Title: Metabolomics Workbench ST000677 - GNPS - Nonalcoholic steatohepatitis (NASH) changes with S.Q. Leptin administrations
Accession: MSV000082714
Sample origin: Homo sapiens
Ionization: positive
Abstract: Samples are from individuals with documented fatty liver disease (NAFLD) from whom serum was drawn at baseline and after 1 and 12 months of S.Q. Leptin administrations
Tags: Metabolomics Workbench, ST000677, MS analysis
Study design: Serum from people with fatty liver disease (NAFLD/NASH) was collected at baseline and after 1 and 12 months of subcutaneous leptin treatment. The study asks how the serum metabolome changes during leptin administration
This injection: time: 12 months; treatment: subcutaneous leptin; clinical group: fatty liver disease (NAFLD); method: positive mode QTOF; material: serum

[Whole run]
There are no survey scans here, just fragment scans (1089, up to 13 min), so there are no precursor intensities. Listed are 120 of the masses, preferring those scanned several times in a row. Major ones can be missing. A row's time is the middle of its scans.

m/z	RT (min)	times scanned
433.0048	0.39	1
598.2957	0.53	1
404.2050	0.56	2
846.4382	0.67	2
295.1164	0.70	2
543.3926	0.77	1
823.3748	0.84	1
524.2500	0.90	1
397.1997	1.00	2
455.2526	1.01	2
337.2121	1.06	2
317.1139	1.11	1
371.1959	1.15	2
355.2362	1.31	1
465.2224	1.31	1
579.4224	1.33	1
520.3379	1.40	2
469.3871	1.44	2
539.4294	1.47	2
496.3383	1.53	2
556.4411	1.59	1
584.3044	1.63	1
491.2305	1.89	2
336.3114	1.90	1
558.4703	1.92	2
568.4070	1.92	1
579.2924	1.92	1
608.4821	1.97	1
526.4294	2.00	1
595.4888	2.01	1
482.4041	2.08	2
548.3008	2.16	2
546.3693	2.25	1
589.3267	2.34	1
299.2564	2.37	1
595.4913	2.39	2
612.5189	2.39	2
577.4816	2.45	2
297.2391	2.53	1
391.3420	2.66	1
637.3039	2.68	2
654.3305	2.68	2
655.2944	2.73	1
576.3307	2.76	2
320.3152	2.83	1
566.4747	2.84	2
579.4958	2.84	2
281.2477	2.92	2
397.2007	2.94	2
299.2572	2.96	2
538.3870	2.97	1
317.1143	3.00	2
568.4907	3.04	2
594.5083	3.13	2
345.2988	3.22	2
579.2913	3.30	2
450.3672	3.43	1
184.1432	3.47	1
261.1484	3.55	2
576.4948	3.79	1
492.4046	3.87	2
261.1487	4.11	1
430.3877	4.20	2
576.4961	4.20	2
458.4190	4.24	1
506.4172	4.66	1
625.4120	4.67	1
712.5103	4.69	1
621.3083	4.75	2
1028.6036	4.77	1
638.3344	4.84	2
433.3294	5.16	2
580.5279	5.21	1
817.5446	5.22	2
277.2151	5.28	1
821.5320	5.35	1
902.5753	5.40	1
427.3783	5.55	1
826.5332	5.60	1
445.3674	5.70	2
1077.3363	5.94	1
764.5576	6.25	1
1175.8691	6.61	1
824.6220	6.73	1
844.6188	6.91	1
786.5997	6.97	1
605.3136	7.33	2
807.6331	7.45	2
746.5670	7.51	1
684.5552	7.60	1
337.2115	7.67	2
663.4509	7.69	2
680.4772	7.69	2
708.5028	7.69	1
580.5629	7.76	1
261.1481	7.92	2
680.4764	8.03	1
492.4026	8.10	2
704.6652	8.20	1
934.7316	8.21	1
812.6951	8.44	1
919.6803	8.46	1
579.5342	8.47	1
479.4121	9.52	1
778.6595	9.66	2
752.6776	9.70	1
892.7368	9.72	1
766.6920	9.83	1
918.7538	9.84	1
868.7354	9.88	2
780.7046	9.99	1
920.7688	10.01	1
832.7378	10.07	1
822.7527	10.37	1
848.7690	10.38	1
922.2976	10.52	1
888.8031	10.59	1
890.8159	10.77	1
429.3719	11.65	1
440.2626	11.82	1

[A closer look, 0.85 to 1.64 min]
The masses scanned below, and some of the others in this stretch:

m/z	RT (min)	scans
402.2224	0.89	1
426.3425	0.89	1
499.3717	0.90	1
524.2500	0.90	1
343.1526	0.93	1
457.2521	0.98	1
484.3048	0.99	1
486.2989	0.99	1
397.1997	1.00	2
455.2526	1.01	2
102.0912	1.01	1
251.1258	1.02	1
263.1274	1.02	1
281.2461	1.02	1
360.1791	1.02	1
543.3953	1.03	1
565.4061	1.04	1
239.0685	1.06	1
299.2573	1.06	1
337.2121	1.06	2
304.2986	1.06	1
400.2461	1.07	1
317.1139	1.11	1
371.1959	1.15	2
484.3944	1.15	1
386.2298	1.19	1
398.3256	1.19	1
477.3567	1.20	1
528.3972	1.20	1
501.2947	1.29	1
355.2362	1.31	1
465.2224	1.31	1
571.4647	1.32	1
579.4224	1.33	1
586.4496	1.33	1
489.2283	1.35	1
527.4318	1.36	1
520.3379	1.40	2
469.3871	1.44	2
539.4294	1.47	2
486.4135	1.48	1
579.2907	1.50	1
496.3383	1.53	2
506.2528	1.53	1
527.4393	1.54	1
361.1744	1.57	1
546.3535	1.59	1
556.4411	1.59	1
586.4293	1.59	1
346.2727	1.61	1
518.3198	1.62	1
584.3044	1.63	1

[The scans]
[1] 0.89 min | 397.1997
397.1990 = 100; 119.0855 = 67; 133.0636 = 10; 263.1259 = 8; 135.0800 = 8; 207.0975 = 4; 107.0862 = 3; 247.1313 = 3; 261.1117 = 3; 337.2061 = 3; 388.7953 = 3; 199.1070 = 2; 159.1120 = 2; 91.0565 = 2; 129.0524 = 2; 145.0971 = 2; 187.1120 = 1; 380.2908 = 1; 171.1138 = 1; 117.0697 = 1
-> Composition C24H29O5+; not identified further.
Peak formulas, by exact mass:
- 397.1990: C24H29O5+ precursor
- 263.1259: C15H19O4+
- 261.1117: C15H17O4+
- 247.1313: C15H19O3+
- 135.0800: C9H11O+
- 133.0636: C9H9O+
- 119.0855: C9H11+
- 107.0862: C8H11+
Ranked candidates for C24H30O6 [M+H-H2O]+:
- Dimethyldibenzylidene sorbitol, Cc1ccc(C2OC3COC(c4ccc(C)c(C)c4)OC3C(C(O)CO)O2)cc1C (0.21)
- Cc1ccc(C)c(C2OC3COC(c4cc(C)ccc4C)OC3C(C(O)CO)O2)c1 (0.04)
- not listed (0.75)

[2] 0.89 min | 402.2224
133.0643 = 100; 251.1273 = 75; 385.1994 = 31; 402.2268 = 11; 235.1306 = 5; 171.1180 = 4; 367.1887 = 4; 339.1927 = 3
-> Tentative composition C23H32NO5+.
Peak formulas, by exact mass:
- 402.2268: C23H32NO5+ precursor
- 385.1994: C23H29O5+ (NH3 lost)
- 251.1273: C14H19O4+
- 133.0643: C9H9O+

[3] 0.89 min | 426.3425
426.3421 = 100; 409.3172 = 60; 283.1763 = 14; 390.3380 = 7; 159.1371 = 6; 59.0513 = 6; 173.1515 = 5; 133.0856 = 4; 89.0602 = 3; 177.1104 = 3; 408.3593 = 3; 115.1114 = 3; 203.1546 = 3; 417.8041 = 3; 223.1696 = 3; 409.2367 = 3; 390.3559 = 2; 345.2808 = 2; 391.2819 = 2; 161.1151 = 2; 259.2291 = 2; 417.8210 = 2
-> Neutral losses: NH3 to 409.3172. Fragments with one fitting formula: 89.0602 C4H9O2+.

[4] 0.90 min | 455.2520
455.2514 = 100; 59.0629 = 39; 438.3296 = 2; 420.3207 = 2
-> Tentative composition C26H35N2O5+. Another ion of the same compound would help confirm this.

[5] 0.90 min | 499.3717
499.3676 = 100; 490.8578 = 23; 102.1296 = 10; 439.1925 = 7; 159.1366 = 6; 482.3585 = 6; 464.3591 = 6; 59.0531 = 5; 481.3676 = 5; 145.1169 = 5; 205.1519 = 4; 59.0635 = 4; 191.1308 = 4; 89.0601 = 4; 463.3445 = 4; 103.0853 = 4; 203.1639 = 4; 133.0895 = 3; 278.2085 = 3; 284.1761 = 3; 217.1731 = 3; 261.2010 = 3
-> Fragments with one fitting formula: 103.0853 C4H11N2O+, 89.0601 C4H9O2+. Often a marker: 89.0601 (polyethylene glycol unit); isomers are possible.

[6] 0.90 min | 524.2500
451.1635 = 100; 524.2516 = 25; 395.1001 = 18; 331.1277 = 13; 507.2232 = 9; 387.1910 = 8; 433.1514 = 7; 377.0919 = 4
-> Not annotated.

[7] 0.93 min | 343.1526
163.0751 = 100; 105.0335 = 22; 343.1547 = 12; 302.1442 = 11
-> [M+H]+ of C20H22O5; best candidate, uncertain: Di(propylene glycol) dibenzoate, CC(COCC(C)OC(=O)c1ccccc1)OC(=O)c1ccccc1.
Peak formulas, by exact mass:
- 343.1547: C20H23O5+ precursor
- 163.0751: C10H11O2+
- 105.0335: C7H5O+
Ranked candidates for C20H22O5 [M+H]+:
- Di(propylene glycol) dibenzoate, CC(COCC(C)OC(=O)c1ccccc1)OC(=O)c1ccccc1 (0.69)
- 2-(2-benzoyloxypropoxy)propyl benzoate, CC(COC(=O)c1ccccc1)OCC(C)OC(=O)c1ccccc1 (0.09)
- 3-(3-benzoyloxypropoxy)propyl benzoate, O=C(OCCCOCCCOC(=O)c1ccccc1)c1ccccc1 (0.08)
- 2-(1-benzoyloxypropan-2-yloxy)propyl benzoate, CC(COC(=O)c1ccccc1)OC(C)COC(=O)c1ccccc1 (0.08)
- not listed (0.06)

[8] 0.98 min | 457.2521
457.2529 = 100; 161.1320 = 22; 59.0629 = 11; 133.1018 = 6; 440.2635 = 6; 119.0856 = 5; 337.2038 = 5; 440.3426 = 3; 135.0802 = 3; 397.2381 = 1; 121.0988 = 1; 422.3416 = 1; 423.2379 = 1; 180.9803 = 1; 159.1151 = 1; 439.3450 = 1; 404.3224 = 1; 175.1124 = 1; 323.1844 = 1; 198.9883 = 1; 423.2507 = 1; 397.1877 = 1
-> Fragments with one fitting formula: 161.1320 C12H17+, 133.1018 C10H13+, 119.0856 C9H11+.

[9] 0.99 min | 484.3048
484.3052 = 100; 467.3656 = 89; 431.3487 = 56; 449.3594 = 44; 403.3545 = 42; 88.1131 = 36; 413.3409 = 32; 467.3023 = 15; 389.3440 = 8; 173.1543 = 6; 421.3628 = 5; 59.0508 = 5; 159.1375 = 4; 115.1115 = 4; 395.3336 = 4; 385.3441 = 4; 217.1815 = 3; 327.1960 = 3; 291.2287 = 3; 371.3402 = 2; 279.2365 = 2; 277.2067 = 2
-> Fragments with one fitting formula: 173.1543 C10H21O2+, 88.1131 C5H14N+.

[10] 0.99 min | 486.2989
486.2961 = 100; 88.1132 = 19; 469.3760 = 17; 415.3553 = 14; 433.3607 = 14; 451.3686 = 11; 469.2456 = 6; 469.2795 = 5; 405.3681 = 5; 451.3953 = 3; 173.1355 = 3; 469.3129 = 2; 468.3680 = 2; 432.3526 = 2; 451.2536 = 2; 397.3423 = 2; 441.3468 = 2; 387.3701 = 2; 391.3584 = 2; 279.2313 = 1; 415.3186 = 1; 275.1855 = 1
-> Not annotated.

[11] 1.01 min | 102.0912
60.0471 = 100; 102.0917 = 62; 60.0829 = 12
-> Tentative composition C5H12NO+.

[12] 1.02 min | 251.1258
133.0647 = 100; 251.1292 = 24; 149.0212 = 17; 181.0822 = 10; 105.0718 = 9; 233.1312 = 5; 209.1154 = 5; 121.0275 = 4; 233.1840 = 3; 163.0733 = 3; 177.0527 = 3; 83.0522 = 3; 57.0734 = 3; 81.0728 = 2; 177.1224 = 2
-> Tentative composition C12H20NaO4+. The call may need more than this one scan.
Peak formulas, by exact mass:
- 209.1154: C10H18NaO3+ (C2H2O lost)
- 181.0822: C8H14NaO3+ (C4H6O lost)
- 149.0212: C6H6NaO3+
- 133.0647: C9H9O+

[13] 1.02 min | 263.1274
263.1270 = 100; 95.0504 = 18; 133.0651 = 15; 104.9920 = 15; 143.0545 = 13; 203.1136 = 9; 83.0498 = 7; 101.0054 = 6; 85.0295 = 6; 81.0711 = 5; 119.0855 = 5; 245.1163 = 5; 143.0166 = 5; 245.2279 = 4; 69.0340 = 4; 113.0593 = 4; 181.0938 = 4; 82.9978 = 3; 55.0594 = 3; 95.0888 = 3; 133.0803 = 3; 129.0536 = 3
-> Tentative composition C15H19O4+. This scan alone may not settle the call.

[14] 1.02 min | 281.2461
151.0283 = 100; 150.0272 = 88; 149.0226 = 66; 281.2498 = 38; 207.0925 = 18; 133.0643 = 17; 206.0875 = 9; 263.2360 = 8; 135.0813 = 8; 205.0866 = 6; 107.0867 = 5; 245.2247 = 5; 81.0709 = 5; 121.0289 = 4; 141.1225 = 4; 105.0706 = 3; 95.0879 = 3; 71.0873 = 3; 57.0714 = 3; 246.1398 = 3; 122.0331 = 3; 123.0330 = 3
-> Tentative composition C18H33O2+. Another ion of the same compound would help confirm this. Much of the strong signal is not assigned to this ion.

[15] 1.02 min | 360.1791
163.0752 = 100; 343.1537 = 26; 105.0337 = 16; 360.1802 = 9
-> Tentatively Di(propylene glycol) dibenzoate, CC(COCC(C)OC(=O)c1ccccc1)OC(=O)c1ccccc1 or a related isomer (C20H22O5, [M+NH4]+).
Peak formulas, by exact mass:
- 360.1802: C20H26NO5+ precursor
- 343.1537: C20H23O5+ (NH3 lost)
- 163.0752: C10H11O2+
- 105.0337: C7H5O+
Ranked candidates for C20H22O5 [M+NH4]+:
- Di(propylene glycol) dibenzoate, CC(COCC(C)OC(=O)c1ccccc1)OC(=O)c1ccccc1 (0.40)
- 3-(3-benzoyloxypropoxy)propyl benzoate, O=C(OCCCOCCCOC(=O)c1ccccc1)c1ccccc1 (0.08)
- 2-(2-benzoyloxypropoxy)propyl benzoate, CC(COC(=O)c1ccccc1)OCC(C)OC(=O)c1ccccc1 (0.04)
- 2-(1-benzoyloxypropan-2-yloxy)propyl benzoate, CC(COC(=O)c1ccccc1)OC(C)COC(=O)c1ccccc1 (0.03)
- not listed (0.45)

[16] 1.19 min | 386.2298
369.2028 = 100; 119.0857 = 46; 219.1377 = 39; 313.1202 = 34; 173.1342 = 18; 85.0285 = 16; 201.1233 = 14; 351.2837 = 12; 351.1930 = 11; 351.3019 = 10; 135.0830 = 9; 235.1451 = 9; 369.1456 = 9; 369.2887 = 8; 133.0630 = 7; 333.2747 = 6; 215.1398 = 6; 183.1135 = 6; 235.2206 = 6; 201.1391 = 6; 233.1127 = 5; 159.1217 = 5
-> Ranked ion formulas (unconfirmed): C18H32N3O6+, score 0.24. Neutral losses: NH3 to 369.2028, H2O + NH3 to 351.1930. Fragments with one fitting formula: 119.0857 C9H11+, 85.0285 C4H5O2+.

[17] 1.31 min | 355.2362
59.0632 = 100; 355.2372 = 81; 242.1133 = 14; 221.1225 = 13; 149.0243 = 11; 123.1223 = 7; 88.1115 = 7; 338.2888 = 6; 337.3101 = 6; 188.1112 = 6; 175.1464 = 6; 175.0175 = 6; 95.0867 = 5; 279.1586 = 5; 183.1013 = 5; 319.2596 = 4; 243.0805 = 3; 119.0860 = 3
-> Composition C22H31N2O2+; not identified further. Another ion of the same compound would help confirm this.

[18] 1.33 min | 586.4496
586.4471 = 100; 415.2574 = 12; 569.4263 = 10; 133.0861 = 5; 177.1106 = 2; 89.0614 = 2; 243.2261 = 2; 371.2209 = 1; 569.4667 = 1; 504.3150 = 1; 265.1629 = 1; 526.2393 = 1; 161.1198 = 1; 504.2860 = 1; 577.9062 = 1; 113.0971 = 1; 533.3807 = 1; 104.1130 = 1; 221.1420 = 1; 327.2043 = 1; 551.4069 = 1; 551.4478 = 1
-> Neutral losses: NH3 to 569.4263. Fragments with one fitting formula: 113.0971 C7H13O+.

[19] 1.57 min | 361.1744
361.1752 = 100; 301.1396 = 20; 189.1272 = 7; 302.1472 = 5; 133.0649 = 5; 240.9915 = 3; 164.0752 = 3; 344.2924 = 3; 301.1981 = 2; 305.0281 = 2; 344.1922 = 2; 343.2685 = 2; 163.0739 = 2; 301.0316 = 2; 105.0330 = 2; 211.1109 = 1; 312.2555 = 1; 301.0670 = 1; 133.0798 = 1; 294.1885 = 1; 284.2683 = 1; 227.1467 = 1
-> Composition C22H26NaO3+; not identified further. Another ion of the same compound would help confirm this.

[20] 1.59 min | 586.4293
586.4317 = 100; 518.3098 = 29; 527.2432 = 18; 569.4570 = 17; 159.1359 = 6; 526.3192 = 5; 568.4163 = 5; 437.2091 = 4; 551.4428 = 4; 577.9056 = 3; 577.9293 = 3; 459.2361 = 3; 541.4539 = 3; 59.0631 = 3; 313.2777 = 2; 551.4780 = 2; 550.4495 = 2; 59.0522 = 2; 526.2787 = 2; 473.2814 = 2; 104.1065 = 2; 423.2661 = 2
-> Neutral losses: H2O to 568.4163. Fragments with one fitting formula: 104.1065 C5H14NO+.

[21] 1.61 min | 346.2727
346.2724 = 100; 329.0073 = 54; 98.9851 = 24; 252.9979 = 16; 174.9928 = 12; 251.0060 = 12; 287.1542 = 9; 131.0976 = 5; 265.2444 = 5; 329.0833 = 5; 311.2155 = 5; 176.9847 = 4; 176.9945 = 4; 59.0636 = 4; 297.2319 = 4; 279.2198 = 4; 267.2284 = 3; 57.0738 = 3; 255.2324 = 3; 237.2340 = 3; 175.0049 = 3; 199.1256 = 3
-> Tentative composition C22H36NO2+. Much of the strong signal is not assigned to this ion.

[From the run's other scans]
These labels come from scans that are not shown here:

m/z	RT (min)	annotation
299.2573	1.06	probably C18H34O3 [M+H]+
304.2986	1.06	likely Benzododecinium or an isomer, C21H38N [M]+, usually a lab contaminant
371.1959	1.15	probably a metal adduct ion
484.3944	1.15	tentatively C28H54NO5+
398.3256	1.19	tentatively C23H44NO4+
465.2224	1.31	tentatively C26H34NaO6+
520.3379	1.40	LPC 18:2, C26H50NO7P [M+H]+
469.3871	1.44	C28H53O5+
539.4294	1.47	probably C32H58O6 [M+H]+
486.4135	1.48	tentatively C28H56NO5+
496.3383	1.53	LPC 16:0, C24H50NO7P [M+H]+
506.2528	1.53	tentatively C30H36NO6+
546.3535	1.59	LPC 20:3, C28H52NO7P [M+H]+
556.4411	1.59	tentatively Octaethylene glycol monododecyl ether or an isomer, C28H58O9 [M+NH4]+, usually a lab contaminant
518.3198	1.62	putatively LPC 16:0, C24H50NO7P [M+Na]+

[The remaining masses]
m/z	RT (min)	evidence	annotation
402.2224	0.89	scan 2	tentatively C23H32NO5+
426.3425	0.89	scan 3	unknown
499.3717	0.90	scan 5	unknown
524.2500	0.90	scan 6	unknown
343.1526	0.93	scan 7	tentatively Di(propylene glycol) dibenzoate, C20H22O5 [M+H]+, usually a lab contaminant
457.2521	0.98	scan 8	unknown
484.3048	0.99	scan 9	unknown
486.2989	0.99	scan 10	unknown
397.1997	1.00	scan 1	C24H29O5+
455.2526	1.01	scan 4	tentatively C26H35N2O5+
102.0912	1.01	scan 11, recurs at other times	tentatively C5H12NO+ (perhaps background, or a peak's tail)
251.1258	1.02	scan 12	tentatively C12H20NaO4+
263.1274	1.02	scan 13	tentatively C15H19O4+
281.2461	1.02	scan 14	tentatively C18H33O2+ (the spectrum may be mixed)
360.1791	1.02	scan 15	tentatively Di(propylene glycol) dibenzoate or an isomer, C20H22O5 [M+NH4]+, usually a lab contaminant
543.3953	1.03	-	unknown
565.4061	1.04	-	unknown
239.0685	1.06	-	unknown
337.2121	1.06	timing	probably [M+K]+ of the molecule that gives 299.2573 (C18H34O3)
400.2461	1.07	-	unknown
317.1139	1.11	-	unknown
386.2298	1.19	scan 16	unknown
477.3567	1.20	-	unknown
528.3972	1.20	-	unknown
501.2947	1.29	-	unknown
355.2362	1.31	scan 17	probably C22H31N2O2+
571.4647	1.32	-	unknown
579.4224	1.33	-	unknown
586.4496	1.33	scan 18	unknown
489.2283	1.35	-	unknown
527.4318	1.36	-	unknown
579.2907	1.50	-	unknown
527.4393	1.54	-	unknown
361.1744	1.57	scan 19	probably C22H26NaO3+
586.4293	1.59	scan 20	unknown
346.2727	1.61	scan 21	tentatively C22H36NO2+ (the spectrum may be mixed)
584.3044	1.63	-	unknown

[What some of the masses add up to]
- At 1.06 min, 2 masses probably come from one molecule, C18H34O3: 299.2573 [M+H]+ and 337.2121 [M+K]+.